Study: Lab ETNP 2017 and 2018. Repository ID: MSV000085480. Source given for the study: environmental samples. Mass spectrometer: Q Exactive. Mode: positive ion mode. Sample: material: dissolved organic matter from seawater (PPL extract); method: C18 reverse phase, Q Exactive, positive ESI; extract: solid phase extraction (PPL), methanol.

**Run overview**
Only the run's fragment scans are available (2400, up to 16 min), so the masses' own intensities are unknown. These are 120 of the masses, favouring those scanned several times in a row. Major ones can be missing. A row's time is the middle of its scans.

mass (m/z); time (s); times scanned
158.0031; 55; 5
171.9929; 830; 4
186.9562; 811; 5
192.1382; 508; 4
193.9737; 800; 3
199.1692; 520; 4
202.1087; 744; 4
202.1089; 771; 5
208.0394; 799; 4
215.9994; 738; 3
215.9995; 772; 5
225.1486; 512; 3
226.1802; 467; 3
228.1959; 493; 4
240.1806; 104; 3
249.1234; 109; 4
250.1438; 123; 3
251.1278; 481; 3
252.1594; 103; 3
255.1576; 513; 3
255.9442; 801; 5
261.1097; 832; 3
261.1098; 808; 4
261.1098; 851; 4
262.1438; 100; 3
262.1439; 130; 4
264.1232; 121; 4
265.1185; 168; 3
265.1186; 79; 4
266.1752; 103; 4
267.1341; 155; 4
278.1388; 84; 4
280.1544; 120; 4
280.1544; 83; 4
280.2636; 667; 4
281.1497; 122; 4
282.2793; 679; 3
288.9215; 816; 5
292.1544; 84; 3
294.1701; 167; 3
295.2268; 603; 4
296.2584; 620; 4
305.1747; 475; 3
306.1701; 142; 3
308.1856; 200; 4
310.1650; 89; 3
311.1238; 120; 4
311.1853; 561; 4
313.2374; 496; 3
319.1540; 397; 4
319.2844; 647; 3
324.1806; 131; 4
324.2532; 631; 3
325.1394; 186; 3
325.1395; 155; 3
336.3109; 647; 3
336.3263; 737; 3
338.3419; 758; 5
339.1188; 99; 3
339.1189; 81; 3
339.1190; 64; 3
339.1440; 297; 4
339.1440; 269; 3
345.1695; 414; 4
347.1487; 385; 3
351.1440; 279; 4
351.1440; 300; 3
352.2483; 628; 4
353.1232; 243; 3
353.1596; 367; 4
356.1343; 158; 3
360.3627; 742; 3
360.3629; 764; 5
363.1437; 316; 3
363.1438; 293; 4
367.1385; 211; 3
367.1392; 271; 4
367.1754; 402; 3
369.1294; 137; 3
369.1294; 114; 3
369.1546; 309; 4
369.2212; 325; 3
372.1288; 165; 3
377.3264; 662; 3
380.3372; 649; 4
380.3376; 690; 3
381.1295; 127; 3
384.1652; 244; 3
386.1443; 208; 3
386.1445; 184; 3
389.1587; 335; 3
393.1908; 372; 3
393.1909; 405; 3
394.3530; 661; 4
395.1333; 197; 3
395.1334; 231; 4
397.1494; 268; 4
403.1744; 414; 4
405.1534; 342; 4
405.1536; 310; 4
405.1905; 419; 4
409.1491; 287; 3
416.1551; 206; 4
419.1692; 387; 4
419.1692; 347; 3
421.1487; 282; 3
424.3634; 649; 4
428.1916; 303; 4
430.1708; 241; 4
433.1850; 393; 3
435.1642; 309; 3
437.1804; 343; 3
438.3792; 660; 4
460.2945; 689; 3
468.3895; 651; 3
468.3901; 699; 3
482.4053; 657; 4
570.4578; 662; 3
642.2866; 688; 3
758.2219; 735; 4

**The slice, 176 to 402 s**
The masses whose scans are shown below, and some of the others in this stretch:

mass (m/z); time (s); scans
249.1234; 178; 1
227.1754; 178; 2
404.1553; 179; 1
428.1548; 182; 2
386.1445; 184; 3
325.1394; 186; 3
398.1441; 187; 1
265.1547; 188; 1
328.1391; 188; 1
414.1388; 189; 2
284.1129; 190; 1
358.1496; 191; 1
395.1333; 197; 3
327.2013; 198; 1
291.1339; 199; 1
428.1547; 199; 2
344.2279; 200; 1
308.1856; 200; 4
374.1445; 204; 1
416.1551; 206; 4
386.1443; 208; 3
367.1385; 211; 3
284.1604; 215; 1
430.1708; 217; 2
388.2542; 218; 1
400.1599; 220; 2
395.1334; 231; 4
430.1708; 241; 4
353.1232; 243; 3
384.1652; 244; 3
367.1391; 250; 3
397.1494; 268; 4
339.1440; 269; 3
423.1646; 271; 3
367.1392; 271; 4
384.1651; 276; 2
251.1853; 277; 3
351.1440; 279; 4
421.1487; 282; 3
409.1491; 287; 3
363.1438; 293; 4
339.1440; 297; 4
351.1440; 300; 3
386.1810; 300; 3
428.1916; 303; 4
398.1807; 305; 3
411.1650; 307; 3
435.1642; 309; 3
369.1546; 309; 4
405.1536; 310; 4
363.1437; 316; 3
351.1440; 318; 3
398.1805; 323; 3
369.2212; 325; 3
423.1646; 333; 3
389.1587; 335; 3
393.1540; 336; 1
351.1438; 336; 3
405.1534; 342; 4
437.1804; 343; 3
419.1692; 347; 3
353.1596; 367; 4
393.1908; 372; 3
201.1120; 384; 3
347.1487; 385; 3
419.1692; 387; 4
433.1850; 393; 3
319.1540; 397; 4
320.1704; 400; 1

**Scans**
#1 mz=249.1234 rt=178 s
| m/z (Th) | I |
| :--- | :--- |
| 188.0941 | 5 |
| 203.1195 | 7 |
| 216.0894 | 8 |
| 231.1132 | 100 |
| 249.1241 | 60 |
Likely formula C13H16N2O3 ([M+H]+, ion C13H17N2O3+). (p = 0.73).
Chance of each structure for C13H16N2O3 [M+H]+: CC1=C(N2CC2)C(=O)C(CCO)=C(N2CC2)C1=O: 7%; Cc1c(CO)c2c(n1C)C(=O)C=C(N(C)C)C2=O: 7%; other: 86%
Peaks: 231.1132 = C13H15N2O2+ (loss of H2O); 249.1241 = C13H17N2O3+ (precursor)

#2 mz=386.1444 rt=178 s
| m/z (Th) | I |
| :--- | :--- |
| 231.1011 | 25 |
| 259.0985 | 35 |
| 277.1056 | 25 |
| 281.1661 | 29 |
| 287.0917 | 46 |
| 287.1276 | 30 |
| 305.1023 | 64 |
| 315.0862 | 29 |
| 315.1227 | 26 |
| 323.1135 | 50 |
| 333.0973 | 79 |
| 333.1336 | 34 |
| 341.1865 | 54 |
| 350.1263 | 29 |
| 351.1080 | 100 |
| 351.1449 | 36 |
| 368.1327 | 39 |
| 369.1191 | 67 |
Ion formula C17H24NO9+; adduct and structure open. (p = 1.00).
Peaks: 231.1011 = C14H15O3+ (loss of C3H9NO6); 287.0917 = C16H15O5+; 305.1023 = C16H17O6+; 315.0862 = C17H15O6+; 323.1135 = C16H19O7+ (loss of CH5NO2); 333.0973 = C17H17O7+ (loss of 2 H2O + NH3); 351.1080 = C17H19O8+ (loss of H2O + NH3); 369.1191 = C17H21O9+ (loss of NH3)

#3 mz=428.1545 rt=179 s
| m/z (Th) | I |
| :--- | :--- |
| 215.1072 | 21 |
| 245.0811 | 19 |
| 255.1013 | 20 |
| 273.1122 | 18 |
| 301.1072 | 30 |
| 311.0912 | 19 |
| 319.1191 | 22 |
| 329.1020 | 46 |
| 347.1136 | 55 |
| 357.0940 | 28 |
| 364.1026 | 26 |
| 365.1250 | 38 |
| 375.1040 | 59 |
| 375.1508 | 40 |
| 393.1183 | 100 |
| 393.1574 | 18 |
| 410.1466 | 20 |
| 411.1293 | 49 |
Ion formula C19H26NO10+; adduct and structure open. (p = 0.99).
Peaks: 215.1072 = C14H15O2+; 245.0811 = C14H13O4+ (loss of C5H13NO6); 255.1013 = C16H15O3+; 273.1122 = C16H17O4+ (loss of C3H9NO6); 301.1072 = C17H17O5+; 311.0912 = C18H15O5+; 329.1020 = C18H17O6+; 347.1136 = C18H19O7+; 364.1026 = C17H18NO8+; 393.1183 = C19H21O9+ (loss of H2O + NH3); 411.1293 = C19H23O10+ (loss of NH3)

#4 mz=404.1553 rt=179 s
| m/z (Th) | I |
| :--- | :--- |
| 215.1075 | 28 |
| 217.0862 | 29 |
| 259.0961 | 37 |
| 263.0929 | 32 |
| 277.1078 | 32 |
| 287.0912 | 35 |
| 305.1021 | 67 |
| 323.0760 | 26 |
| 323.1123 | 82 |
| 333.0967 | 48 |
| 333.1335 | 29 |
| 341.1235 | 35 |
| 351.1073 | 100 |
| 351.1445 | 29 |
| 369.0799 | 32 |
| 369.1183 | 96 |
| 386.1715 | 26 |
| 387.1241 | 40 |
Likely formula C17H22O10 ([M+NH4]+, ion C17H26NO10+). (p = 0.97).
Peaks: 215.1075 = C14H15O2+; 217.0862 = C13H13O3+; 259.0961 = C15H15O4+; 277.1078 = C15H17O5+; 287.0912 = C16H15O5+; 305.1021 = C16H17O6+; 323.0760 = C15H15O8+; 323.1123 = C16H19O7+; 333.0967 = C17H17O7+; 341.1235 = C16H21O8+ (loss of CH5NO2); 351.1073 = C17H19O8+ (loss of 2 H2O + NH3); 369.1183 = C17H21O9+ (loss of H2O + NH3)

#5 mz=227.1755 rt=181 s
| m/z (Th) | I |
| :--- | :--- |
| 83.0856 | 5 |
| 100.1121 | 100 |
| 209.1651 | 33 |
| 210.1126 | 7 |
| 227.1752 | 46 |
Ion formula C12H23N2O2+; adduct and structure open. (p = 0.99).
Peaks: 83.0856 = C6H11+ (loss of C6H12N2O2); 100.1121 = C6H14N+ (loss of C6H9NO2); 209.1651 = C12H21N2O+ (loss of H2O); 227.1752 = C12H23N2O2+ (precursor)

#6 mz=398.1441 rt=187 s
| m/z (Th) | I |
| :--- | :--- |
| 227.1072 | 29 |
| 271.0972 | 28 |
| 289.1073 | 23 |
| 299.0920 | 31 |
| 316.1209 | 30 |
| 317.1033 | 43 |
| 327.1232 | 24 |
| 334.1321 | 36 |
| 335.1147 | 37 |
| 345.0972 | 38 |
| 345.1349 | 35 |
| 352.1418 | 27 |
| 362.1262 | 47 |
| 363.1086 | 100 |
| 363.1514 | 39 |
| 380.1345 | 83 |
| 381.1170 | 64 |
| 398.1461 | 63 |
Ion formula C18H24NO9+; adduct and structure open. (p = 1.00).
Peaks: 227.1072 = C15H15O2+ (loss of C3H9NO7); 271.0972 = C16H15O4+; 289.1073 = C16H17O5+ (loss of C2H7NO4); 299.0920 = C17H15O5+; 345.0972 = C18H17O7+ (loss of 2 H2O + NH3); 363.1086 = C18H19O8+ (loss of H2O + NH3); 380.1345 = C18H22NO8+ (loss of H2O); 381.1170 = C18H21O9+ (loss of NH3); 398.1461 = C18H24NO9+ (precursor)

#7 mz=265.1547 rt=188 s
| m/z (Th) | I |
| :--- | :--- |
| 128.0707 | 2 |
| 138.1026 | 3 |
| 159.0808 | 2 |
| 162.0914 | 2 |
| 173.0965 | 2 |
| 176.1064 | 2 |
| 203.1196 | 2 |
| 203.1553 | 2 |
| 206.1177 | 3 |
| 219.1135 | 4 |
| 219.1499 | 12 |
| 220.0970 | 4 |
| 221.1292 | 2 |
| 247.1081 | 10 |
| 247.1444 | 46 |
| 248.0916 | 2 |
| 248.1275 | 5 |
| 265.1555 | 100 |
Ion formula C14H21N2O3+; adduct and structure open. (p = 1.00).
Peaks: 128.0707 = C6H10NO2+ (loss of C8H11NO); 159.0808 = C11H11O+ (loss of C3H10N2O2); 162.0914 = C10H12NO+ (loss of C4H9NO2); 173.0965 = C12H13O+ (loss of C2H8N2O2); 176.1064 = C11H14NO+ (loss of C3H7NO2); 203.1553 = C13H19N2+ (loss of CH2O3); 206.1177 = C12H16NO2+ (loss of C2H5NO); 219.1135 = C12H15N2O2+ (loss of C2H6O); 219.1499 = C13H19N2O+ (loss of CH2O2); 220.0970 = C12H14NO3+ (loss of C2H7N); 221.1292 = C12H17N2O2+ (loss of C2H4O); 247.1444 = C14H19N2O2+ (loss of H2O); 248.1275 = C14H18NO3+ (loss of NH3); 265.1555 = C14H21N2O3+ (precursor)

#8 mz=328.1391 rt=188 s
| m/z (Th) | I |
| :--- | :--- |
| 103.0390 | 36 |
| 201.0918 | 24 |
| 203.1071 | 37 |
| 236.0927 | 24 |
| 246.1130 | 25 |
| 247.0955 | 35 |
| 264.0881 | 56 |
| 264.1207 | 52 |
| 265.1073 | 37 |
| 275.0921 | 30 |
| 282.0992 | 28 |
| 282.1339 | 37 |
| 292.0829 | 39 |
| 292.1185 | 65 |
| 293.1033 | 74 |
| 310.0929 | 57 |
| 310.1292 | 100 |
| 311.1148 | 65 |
Ion formula C15H22NO7+; adduct and structure open. (p = 0.99).
Peaks: 103.0390 = C4H7O3+; 201.0918 = C13H13O2+; 203.1071 = C13H15O2+ (loss of C2H7NO5); 236.0927 = C12H14NO4+ (loss of C3H8O3); 246.1130 = C14H16NO3+; 265.1073 = C14H17O5+ (loss of CH5NO2); 275.0921 = C15H15O5+ (loss of 2 H2O + NH3); 282.1339 = C14H20NO5+ (loss of CH2O2); 292.1185 = C15H18NO5+ (loss of 2 H2O); 310.1292 = C15H20NO6+ (loss of H2O)

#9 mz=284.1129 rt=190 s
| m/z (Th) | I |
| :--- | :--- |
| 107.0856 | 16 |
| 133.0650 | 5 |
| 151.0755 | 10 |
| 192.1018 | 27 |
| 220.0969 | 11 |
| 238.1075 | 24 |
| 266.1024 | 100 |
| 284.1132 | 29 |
Likely formula C13H17NO6 ([M+H]+, ion C13H18NO6+). (p = 0.95).
Peaks: 107.0856 = C8H11+ (loss of C5H7NO6); 133.0650 = C9H9O+ (loss of C4H9NO5); 151.0755 = C9H11O2+ (loss of C4H7NO4); 192.1018 = C11H14NO2+ (loss of C2H4O4); 220.0969 = C12H14NO3+ (loss of CH2O2 + H2O); 238.1075 = C12H16NO4+ (loss of CH2O2); 266.1024 = C13H16NO5+ (loss of H2O); 284.1132 = C13H18NO6+ (precursor)

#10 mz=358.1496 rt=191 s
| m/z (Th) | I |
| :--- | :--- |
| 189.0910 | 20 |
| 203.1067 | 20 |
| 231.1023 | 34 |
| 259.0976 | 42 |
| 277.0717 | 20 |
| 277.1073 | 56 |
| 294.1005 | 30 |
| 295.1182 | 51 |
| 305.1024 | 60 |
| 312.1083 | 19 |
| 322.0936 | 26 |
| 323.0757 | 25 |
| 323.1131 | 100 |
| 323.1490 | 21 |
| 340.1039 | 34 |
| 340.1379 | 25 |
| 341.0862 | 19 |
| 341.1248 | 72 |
Likely formula C16H20O8 ([M+NH4]+, ion C16H24NO8+). (p = 0.96).
Peaks: 189.0910 = C12H13O2+ (loss of C4H11NO6); 203.1067 = C13H15O2+ (loss of C3H9NO6); 231.1023 = C14H15O3+; 277.0717 = C14H13O6+; 277.1073 = C15H17O5+; 295.1182 = C15H19O6+ (loss of CH5NO2); 305.1024 = C16H17O6+ (loss of 2 H2O + NH3); 312.1083 = C14H18NO7+ (loss of C2H6O); 323.1131 = C16H19O7+ (loss of H2O + NH3)

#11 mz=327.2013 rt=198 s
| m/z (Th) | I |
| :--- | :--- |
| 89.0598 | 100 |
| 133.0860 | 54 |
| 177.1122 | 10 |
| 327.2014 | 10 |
[M+H]+ of C14H30O8; probably heptaethylene glycol, OCCOCCOCCOCCOCCOCCOCCO or a near isomer. (p = 0.70).
Chance of each structure for C14H30O8 [M+H]+: heptaethylene glycol, OCCOCCOCCOCCOCCOCCOCCO: 14%; other: 86%
Peaks: 89.0598 = C4H9O2+; 133.0860 = C6H13O3+ (loss of C8H18O5); 177.1122 = C8H17O4+ (loss of C6H14O4); 327.2014 = C14H31O8+ (precursor)

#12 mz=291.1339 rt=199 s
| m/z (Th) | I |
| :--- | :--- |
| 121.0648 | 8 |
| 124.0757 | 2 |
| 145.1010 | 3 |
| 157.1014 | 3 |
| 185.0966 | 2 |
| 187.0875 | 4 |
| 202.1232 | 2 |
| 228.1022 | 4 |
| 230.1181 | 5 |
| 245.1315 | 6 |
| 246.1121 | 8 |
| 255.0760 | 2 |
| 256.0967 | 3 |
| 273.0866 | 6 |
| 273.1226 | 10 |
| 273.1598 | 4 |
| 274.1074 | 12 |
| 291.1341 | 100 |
Ion formula C15H19N2O4+; adduct and structure open. (p = 0.98).
Peaks: 121.0648 = C8H9O+ (loss of C7H10N2O3); 124.0757 = C7H10NO+ (loss of C8H9NO3); 145.1010 = C11H13+ (loss of C4H6N2O4); 157.1014 = C12H13+ (loss of C3H6N2O4); 185.0966 = C13H13O+ (loss of C2H6N2O3); 187.0875 = C11H11N2O+ (loss of C4H8O3); 202.1232 = C13H16NO+ (loss of C2H3NO3); 228.1022 = C14H14NO2+ (loss of CH5NO2); 230.1181 = C14H16NO2+ (loss of CH3NO2); 246.1121 = C14H16NO3+ (loss of CH3NO); 256.0967 = C15H14NO3+ (loss of H2O + NH3); 273.1226 = C15H17N2O3+ (loss of H2O); 274.1074 = C15H16NO4+ (loss of NH3); 291.1341 = C15H19N2O4+ (precursor)

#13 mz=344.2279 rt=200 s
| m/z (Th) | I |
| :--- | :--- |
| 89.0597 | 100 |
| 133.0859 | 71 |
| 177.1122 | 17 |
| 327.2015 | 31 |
Appears at about the same time as scan 11, and together they fit one molecule, C14H30O8, as [M+H]+ there and [M+NH4]+ here. C14H30O8, seen as [M+NH4]+; assigned to heptaethylene glycol, OCCOCCOCCOCCOCCOCCOCCO. (p = 0.96).
Chance of each structure for C14H30O8 [M+NH4]+: heptaethylene glycol, OCCOCCOCCOCCOCCOCCOCCO: 96%; other: 4%
Peaks: 89.0597 = C4H9O2+ (*CCOCCO); 133.0859 = C6H13O3+ (*CCOCCOCCO); 177.1122 = C8H17O4+ (*CCOCCOCCOCCO); 327.2015 = C14H31O8+ (loss of NH3)

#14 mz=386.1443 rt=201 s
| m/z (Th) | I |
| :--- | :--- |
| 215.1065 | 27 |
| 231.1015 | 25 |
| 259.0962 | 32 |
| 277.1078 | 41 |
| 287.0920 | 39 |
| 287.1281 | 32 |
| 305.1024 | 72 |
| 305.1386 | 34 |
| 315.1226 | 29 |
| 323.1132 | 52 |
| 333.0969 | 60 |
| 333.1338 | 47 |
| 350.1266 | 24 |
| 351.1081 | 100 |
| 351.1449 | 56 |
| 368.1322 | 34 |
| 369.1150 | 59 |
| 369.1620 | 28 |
Likely formula C17H20O9 ([M+NH4]+, ion C17H24NO9+). (p = 0.95).
Peaks: 215.1065 = C14H15O2+ (loss of C3H9NO7); 231.1015 = C14H15O3+ (loss of C3H9NO6); 259.0962 = C15H15O4+; 277.1078 = C15H17O5+ (loss of C2H7NO4); 287.0920 = C16H15O5+; 305.1024 = C16H17O6+; 323.1132 = C16H19O7+ (loss of CH5NO2); 333.0969 = C17H17O7+ (loss of 2 H2O + NH3); 351.1081 = C17H19O8+ (loss of H2O + NH3)

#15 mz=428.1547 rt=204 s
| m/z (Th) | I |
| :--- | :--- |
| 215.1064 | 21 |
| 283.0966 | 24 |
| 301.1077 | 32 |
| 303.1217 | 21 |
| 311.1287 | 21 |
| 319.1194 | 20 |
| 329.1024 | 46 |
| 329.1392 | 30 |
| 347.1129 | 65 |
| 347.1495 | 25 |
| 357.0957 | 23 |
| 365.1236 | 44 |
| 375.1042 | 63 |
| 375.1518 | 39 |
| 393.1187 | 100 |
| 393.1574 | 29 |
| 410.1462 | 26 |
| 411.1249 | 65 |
Ion formula C19H26NO10+; adduct and structure open. (p = 0.99).
Peaks: 215.1064 = C14H15O2+; 283.0966 = C17H15O4+; 301.1077 = C17H17O5+; 329.1024 = C18H17O6+; 347.1129 = C18H19O7+; 365.1236 = C18H21O8+ (loss of CH5NO2); 375.1518 = C16H25NO9+•; 393.1187 = C19H21O9+ (loss of H2O + NH3)

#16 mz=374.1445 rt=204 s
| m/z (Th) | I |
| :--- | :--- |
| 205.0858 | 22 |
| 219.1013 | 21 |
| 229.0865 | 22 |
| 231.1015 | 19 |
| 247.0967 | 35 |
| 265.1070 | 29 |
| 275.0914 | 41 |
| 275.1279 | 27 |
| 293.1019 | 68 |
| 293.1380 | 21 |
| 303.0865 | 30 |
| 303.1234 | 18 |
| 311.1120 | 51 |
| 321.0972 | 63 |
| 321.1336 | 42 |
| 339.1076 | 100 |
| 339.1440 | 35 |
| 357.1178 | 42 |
Likely formula C16H20O9 ([M+NH4]+, ion C16H24NO9+). (p = 0.99).
Peaks: 205.0858 = C12H13O3+ (loss of C4H11NO6); 219.1013 = C13H15O3+ (loss of C3H9NO6); 229.0865 = C14H13O3+; 231.1015 = C14H15O3+; 247.0967 = C14H15O4+; 265.1070 = C14H17O5+ (loss of C2H7NO4); 275.0914 = C15H15O5+; 293.1019 = C15H17O6+; 303.0865 = C16H15O6+; 311.1120 = C15H19O7+ (loss of CH5NO2); 321.0972 = C16H17O7+ (loss of 2 H2O + NH3); 339.1076 = C16H19O8+ (loss of H2O + NH3); 357.1178 = C16H21O9+ (loss of NH3)

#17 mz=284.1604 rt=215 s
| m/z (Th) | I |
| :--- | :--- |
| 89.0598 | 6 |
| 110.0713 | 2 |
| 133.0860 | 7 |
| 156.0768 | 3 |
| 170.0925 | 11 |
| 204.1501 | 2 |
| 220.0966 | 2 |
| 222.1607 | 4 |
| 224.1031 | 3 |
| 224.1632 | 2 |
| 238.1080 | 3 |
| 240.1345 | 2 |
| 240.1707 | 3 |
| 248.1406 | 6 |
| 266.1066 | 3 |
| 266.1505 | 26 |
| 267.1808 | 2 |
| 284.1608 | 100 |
Ion formula probably C13H22N3O4+. (p = 0.85).
Peaks: 89.0598 = C4H9O2+ (loss of C9H13N3O2); 110.0713 = C5H8N3+ (loss of C8H14O4); 133.0860 = C6H13O3+ (loss of C7H9N3O); 156.0768 = C6H10N3O2+ (loss of C7H12O2); 170.0925 = C7H12N3O2+ (loss of C6H10O2); 204.1501 = C12H18N3+ (loss of CH4O4); 220.0966 = C12H14NO3+; 222.1607 = C12H20N3O+ (loss of CH2O3); 224.1031 = C10H14N3O3+ (loss of C3H8O); 238.1080 = C12H16NO4+ (loss of CH6N2); 240.1345 = C11H18N3O3+ (loss of C2H4O); 240.1707 = C12H22N3O2+ (loss of CO2); 266.1505 = C13H20N3O3+ (loss of H2O); 284.1608 = C13H22N3O4+ (precursor)

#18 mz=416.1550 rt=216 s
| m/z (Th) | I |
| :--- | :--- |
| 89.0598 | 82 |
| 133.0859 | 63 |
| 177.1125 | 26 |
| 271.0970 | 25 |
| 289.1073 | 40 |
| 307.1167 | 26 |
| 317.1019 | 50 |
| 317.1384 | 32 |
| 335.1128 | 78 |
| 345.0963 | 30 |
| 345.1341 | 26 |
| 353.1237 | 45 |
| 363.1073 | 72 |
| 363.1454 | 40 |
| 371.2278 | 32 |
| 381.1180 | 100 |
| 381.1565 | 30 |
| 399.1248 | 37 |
Likely formula C18H22O10 ([M+NH4]+, ion C18H26NO10+). (p = 0.96).
Peaks: 89.0598 = C4H9O2+; 133.0859 = C6H13O3+; 177.1125 = C8H17O4+; 271.0970 = C16H15O4+; 289.1073 = C16H17O5+; 317.1019 = C17H17O6+; 335.1128 = C17H19O7+; 345.0963 = C18H17O7+; 353.1237 = C17H21O8+ (loss of CH5NO2); 363.1073 = C18H19O8+ (loss of 2 H2O + NH3); 381.1180 = C18H21O9+ (loss of H2O + NH3)

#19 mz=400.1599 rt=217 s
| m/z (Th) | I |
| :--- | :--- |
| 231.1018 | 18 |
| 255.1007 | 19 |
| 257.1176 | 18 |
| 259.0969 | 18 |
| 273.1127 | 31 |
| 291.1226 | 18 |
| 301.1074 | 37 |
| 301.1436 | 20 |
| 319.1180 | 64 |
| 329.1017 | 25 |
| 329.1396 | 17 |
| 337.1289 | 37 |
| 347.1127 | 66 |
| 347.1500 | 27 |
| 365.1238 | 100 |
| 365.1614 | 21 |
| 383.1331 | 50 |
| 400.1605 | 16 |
Likely formula C18H22O9 ([M+NH4]+, ion C18H26NO9+). (p = 0.97).
Peaks: 231.1018 = C14H15O3+ (loss of C4H11NO6); 255.1007 = C16H15O3+; 257.1176 = C16H17O3+; 259.0969 = C15H15O4+; 273.1127 = C16H17O4+; 291.1226 = C16H19O5+ (loss of C2H7NO4); 301.1074 = C17H17O5+; 319.1180 = C17H19O6+; 329.1017 = C18H17O6+; 337.1289 = C17H21O7+ (loss of CH5NO2); 347.1127 = C18H19O7+ (loss of 2 H2O + NH3); 365.1238 = C18H21O8+ (loss of H2O + NH3); 383.1331 = C18H23O9+ (loss of NH3); 400.1605 = C18H26NO9+ (precursor)

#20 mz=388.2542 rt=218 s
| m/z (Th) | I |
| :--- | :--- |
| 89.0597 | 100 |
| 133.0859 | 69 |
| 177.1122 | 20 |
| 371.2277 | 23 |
C16H34O9, seen as [M+NH4]+; assigned to Octaethylene glycol, OCCOCCOCCOCCOCCOCCOCCOCCO. (p = 0.91). Likely class: Organooxygen compounds.
Chance of each structure for C16H34O9 [M+NH4]+: Octaethylene glycol, OCCOCCOCCOCCOCCOCCOCCOCCO: 91%; other: 9%
Peaks: 89.0597 = C4H9O2+ (*CCOCCO); 133.0859 = C6H13O3+ (*CCOCCOCCO); 177.1122 = C8H17O4+ (*CCOCCOCCOCCO); 371.2277 = C16H35O9+ (loss of NH3)

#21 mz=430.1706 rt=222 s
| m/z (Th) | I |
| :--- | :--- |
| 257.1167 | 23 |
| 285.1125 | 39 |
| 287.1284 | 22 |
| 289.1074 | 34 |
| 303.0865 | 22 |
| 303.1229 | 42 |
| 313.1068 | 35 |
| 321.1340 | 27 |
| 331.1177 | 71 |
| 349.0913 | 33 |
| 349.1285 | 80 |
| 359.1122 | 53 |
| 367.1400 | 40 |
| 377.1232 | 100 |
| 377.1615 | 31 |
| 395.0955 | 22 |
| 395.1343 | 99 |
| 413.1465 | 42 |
Likely formula C19H24O10 ([M+NH4]+, ion C19H28NO10+). (p = 0.97).
Peaks: 257.1167 = C16H17O3+; 285.1125 = C17H17O4+; 287.1284 = C17H19O4+; 289.1074 = C16H17O5+; 303.0865 = C16H15O6+; 303.1229 = C17H19O5+; 313.1068 = C18H17O5+; 321.1340 = C17H21O6+ (loss of C2H7NO4); 331.1177 = C18H19O6+; 349.0913 = C17H17O8+; 349.1285 = C18H21O7+; 359.1122 = C19H19O7+; 367.1400 = C18H23O8+ (loss of CH5NO2); 377.1232 = C19H21O8+ (loss of 2 H2O + NH3); 395.1343 = C19H23O9+ (loss of H2O + NH3)

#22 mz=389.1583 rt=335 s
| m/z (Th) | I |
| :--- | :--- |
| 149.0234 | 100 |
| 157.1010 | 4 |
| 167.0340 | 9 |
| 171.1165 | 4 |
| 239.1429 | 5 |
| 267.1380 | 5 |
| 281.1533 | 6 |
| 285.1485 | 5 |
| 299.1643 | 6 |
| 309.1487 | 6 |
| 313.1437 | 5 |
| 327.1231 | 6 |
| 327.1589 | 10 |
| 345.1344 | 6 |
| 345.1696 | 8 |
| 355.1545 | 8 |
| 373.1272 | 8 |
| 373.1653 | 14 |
Ion formula probably C19H26NaO7+. This scan alone may not settle the call. (p = 0.66).
Peaks: 149.0234 = C8H5O3+; 157.1010 = C12H13+; 167.0340 = C8H7O4+; 171.1165 = C13H15+; 239.1429 = C17H19O+; 267.1380 = C18H19O2+; 285.1485 = C18H21O3+; 313.1437 = C19H21O4+

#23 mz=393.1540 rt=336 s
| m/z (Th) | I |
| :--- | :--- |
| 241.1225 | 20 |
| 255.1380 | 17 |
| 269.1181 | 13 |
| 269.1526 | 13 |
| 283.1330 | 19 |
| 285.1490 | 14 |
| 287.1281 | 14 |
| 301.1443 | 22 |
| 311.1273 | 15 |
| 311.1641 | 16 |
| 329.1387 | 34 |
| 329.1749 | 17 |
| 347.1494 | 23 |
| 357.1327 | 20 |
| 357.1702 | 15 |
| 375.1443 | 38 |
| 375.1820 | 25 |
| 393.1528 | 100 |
Likely formula C20H24O8 ([M+H]+, ion C20H25O8+). (p = 0.89).
Peaks: 241.1225 = C16H17O2+ (loss of C4H8O6); 255.1380 = C17H19O2+ (loss of C3H6O6); 269.1181 = C17H17O3+ (loss of C3H8O5); 283.1330 = C18H19O3+ (loss of C2H6O5); 285.1490 = C18H21O3+ (loss of C2H4O5); 287.1281 = C17H19O4+ (loss of C3H6O4); 301.1443 = C18H21O4+ (loss of C2H4O4); 311.1273 = C19H19O4+; 329.1387 = C19H21O5+ (loss of CH2O2 + H2O); 347.1494 = C19H23O6+ (loss of CH2O2); 357.1327 = C20H21O6+ (loss of 2 H2O); 375.1443 = C20H23O7+ (loss of H2O); 393.1528 = C20H25O8+ (precursor)

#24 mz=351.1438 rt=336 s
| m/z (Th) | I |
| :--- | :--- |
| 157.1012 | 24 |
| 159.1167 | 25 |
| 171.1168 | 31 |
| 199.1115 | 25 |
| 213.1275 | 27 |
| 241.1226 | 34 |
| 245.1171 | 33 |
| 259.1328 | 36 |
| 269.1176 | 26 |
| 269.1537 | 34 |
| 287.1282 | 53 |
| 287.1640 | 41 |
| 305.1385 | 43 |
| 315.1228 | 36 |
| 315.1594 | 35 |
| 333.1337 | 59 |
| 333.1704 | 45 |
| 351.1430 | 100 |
Likely formula C18H22O7 ([M+H]+, ion C18H23O7+). (p = 0.85).
Chance of each structure for C18H22O7 [M+H]+: CCc1oc(=O)cc2c1CC1OC(=O)C3(C)C(O)C(O)C(O)C2(C)C13: 11%; CC(C)C1OC(=O)C2=C1C(O)C1OC(=O)C3(C)C(O)C4OC4C2(C)C13: 4%; CCc1oc(=O)cc2c1C(O)C1OC(=O)C3(C)CC(O)C(O)C2(C)C13 (in silico): 4%; CC(C)c1oc(=O)cc2c1C(O)C1OC(=O)C3CC(O)C(O)C2(C)C31: 4%; other: 77%
Peaks: 157.1012 = C12H13+ (loss of C6H10O7); 159.1167 = C12H15+ (loss of C6H8O7); 171.1168 = C13H15+ (loss of C5H8O7); 199.1115 = C14H15O+ (loss of C4H8O6); 213.1275 = C15H17O+ (loss of C3H6O6); 241.1226 = C16H17O2+ (loss of C2H6O5); 245.1171 = C15H17O3+ (loss of C3H6O4); 259.1328 = C16H19O3+ (loss of C2H4O4); 269.1176 = C17H17O3+; 287.1282 = C17H19O4+ (loss of CH2O2 + H2O); 305.1385 = C17H21O5+ (loss of CH2O2); 315.1228 = C18H19O5+ (loss of 2 H2O); 333.1337 = C18H21O6+ (loss of H2O); 351.1430 = C18H23O7+ (precursor)

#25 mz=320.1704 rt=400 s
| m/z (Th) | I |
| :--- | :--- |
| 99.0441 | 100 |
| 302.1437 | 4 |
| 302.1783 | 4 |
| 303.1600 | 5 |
Fragments with one fitting formula: 99.0441 C5H7O2+. Candidate ion formulas, none certain: C14H26NO7+, score 0.35. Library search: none.

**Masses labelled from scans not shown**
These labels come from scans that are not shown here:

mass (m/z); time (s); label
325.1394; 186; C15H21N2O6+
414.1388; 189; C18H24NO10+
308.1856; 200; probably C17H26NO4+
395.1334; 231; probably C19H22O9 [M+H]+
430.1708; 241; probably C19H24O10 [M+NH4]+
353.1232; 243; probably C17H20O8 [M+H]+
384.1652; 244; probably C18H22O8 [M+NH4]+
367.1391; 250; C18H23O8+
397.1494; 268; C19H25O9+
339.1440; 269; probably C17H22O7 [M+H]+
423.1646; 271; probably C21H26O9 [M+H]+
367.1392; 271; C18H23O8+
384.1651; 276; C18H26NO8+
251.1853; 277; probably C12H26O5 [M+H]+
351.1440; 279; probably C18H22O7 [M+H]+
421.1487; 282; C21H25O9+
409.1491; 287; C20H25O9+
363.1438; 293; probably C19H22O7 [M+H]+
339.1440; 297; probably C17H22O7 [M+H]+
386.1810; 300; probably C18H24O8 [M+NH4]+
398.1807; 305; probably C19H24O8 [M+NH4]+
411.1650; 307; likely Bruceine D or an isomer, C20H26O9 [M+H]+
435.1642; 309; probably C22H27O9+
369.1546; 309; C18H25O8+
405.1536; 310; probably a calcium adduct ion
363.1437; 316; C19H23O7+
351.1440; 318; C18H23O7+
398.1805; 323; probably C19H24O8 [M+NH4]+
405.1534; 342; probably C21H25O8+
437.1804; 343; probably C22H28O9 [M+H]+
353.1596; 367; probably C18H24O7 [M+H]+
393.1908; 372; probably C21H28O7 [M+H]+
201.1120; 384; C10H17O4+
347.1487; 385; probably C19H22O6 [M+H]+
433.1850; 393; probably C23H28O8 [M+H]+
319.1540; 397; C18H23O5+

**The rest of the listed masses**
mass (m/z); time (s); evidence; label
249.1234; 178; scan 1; probably C13H16N2O3 [M+H]+
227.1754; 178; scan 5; C12H23N2O2+
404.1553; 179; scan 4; probably C17H22O10 [M+NH4]+
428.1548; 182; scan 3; C19H26NO10+
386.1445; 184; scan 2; C17H24NO9+
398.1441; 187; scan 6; C18H24NO9+
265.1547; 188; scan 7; C14H21N2O3+
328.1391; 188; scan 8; C15H22NO7+
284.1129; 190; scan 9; probably C13H17NO6 [M+H]+
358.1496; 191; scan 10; probably C16H20O8 [M+NH4]+
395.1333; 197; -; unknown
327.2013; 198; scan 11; likely heptaethylene glycol or an isomer, C14H30O8 [M+H]+, usually a lab contaminant
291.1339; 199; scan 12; C15H19N2O4+
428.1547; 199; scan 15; C19H26NO10+
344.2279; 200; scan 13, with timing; probably [M+NH4]+ of the molecule that gives 327.2013 (likely heptaethylene glycol or an isomer), usually a lab contaminant
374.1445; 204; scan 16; probably C16H20O9 [M+NH4]+
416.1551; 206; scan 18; probably C18H22O10 [M+NH4]+
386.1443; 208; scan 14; probably C17H20O9 [M+NH4]+
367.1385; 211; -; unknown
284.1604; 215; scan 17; tentatively C13H22N3O4+
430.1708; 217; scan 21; probably C19H24O10 [M+NH4]+
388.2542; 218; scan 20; Octaethylene glycol, C16H34O9 [M+NH4]+, usually a lab contaminant
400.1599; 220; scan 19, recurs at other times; probably C18H22O9 [M+NH4]+ (perhaps background, or a peak's tail)
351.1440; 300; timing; probably [M+H-H2O]+ of the molecule that gives 386.1810 (C18H24O8)
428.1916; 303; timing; probably [M+NH4]+ of the molecule that gives 411.1650 (likely Bruceine D or an isomer)
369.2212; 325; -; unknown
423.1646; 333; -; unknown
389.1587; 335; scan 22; tentatively C19H26NaO7+
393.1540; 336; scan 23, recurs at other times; probably C20H24O8 [M+H]+ (perhaps background, or a peak's tail)
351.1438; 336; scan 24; probably C18H22O7 [M+H]+
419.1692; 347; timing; probably [M+H-H2O]+ of the molecule that gives 437.1804 (C22H28O9)
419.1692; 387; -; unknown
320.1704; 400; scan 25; unknown

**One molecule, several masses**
- At 198 s, 2 masses probably come from one molecule, likely heptaethylene glycol or an isomer (C14H30O8), usually a lab contaminant: 327.2013 [M+H]+ and 344.2279 [M+NH4]+.
- At 300 s, 2 masses probably come from one molecule, C18H24O8: 386.1810 [M+NH4]+ and 351.1440 [M+H-H2O]+.
- At 307 s, 2 masses probably come from one molecule, likely Bruceine D or an isomer (C20H26O9): 411.1650 [M+H]+ and 428.1916 [M+NH4]+.
- At 343 s, 2 masses probably come from one molecule, C22H28O9: 437.1804 [M+H]+ and 419.1692 [M+H-H2O]+.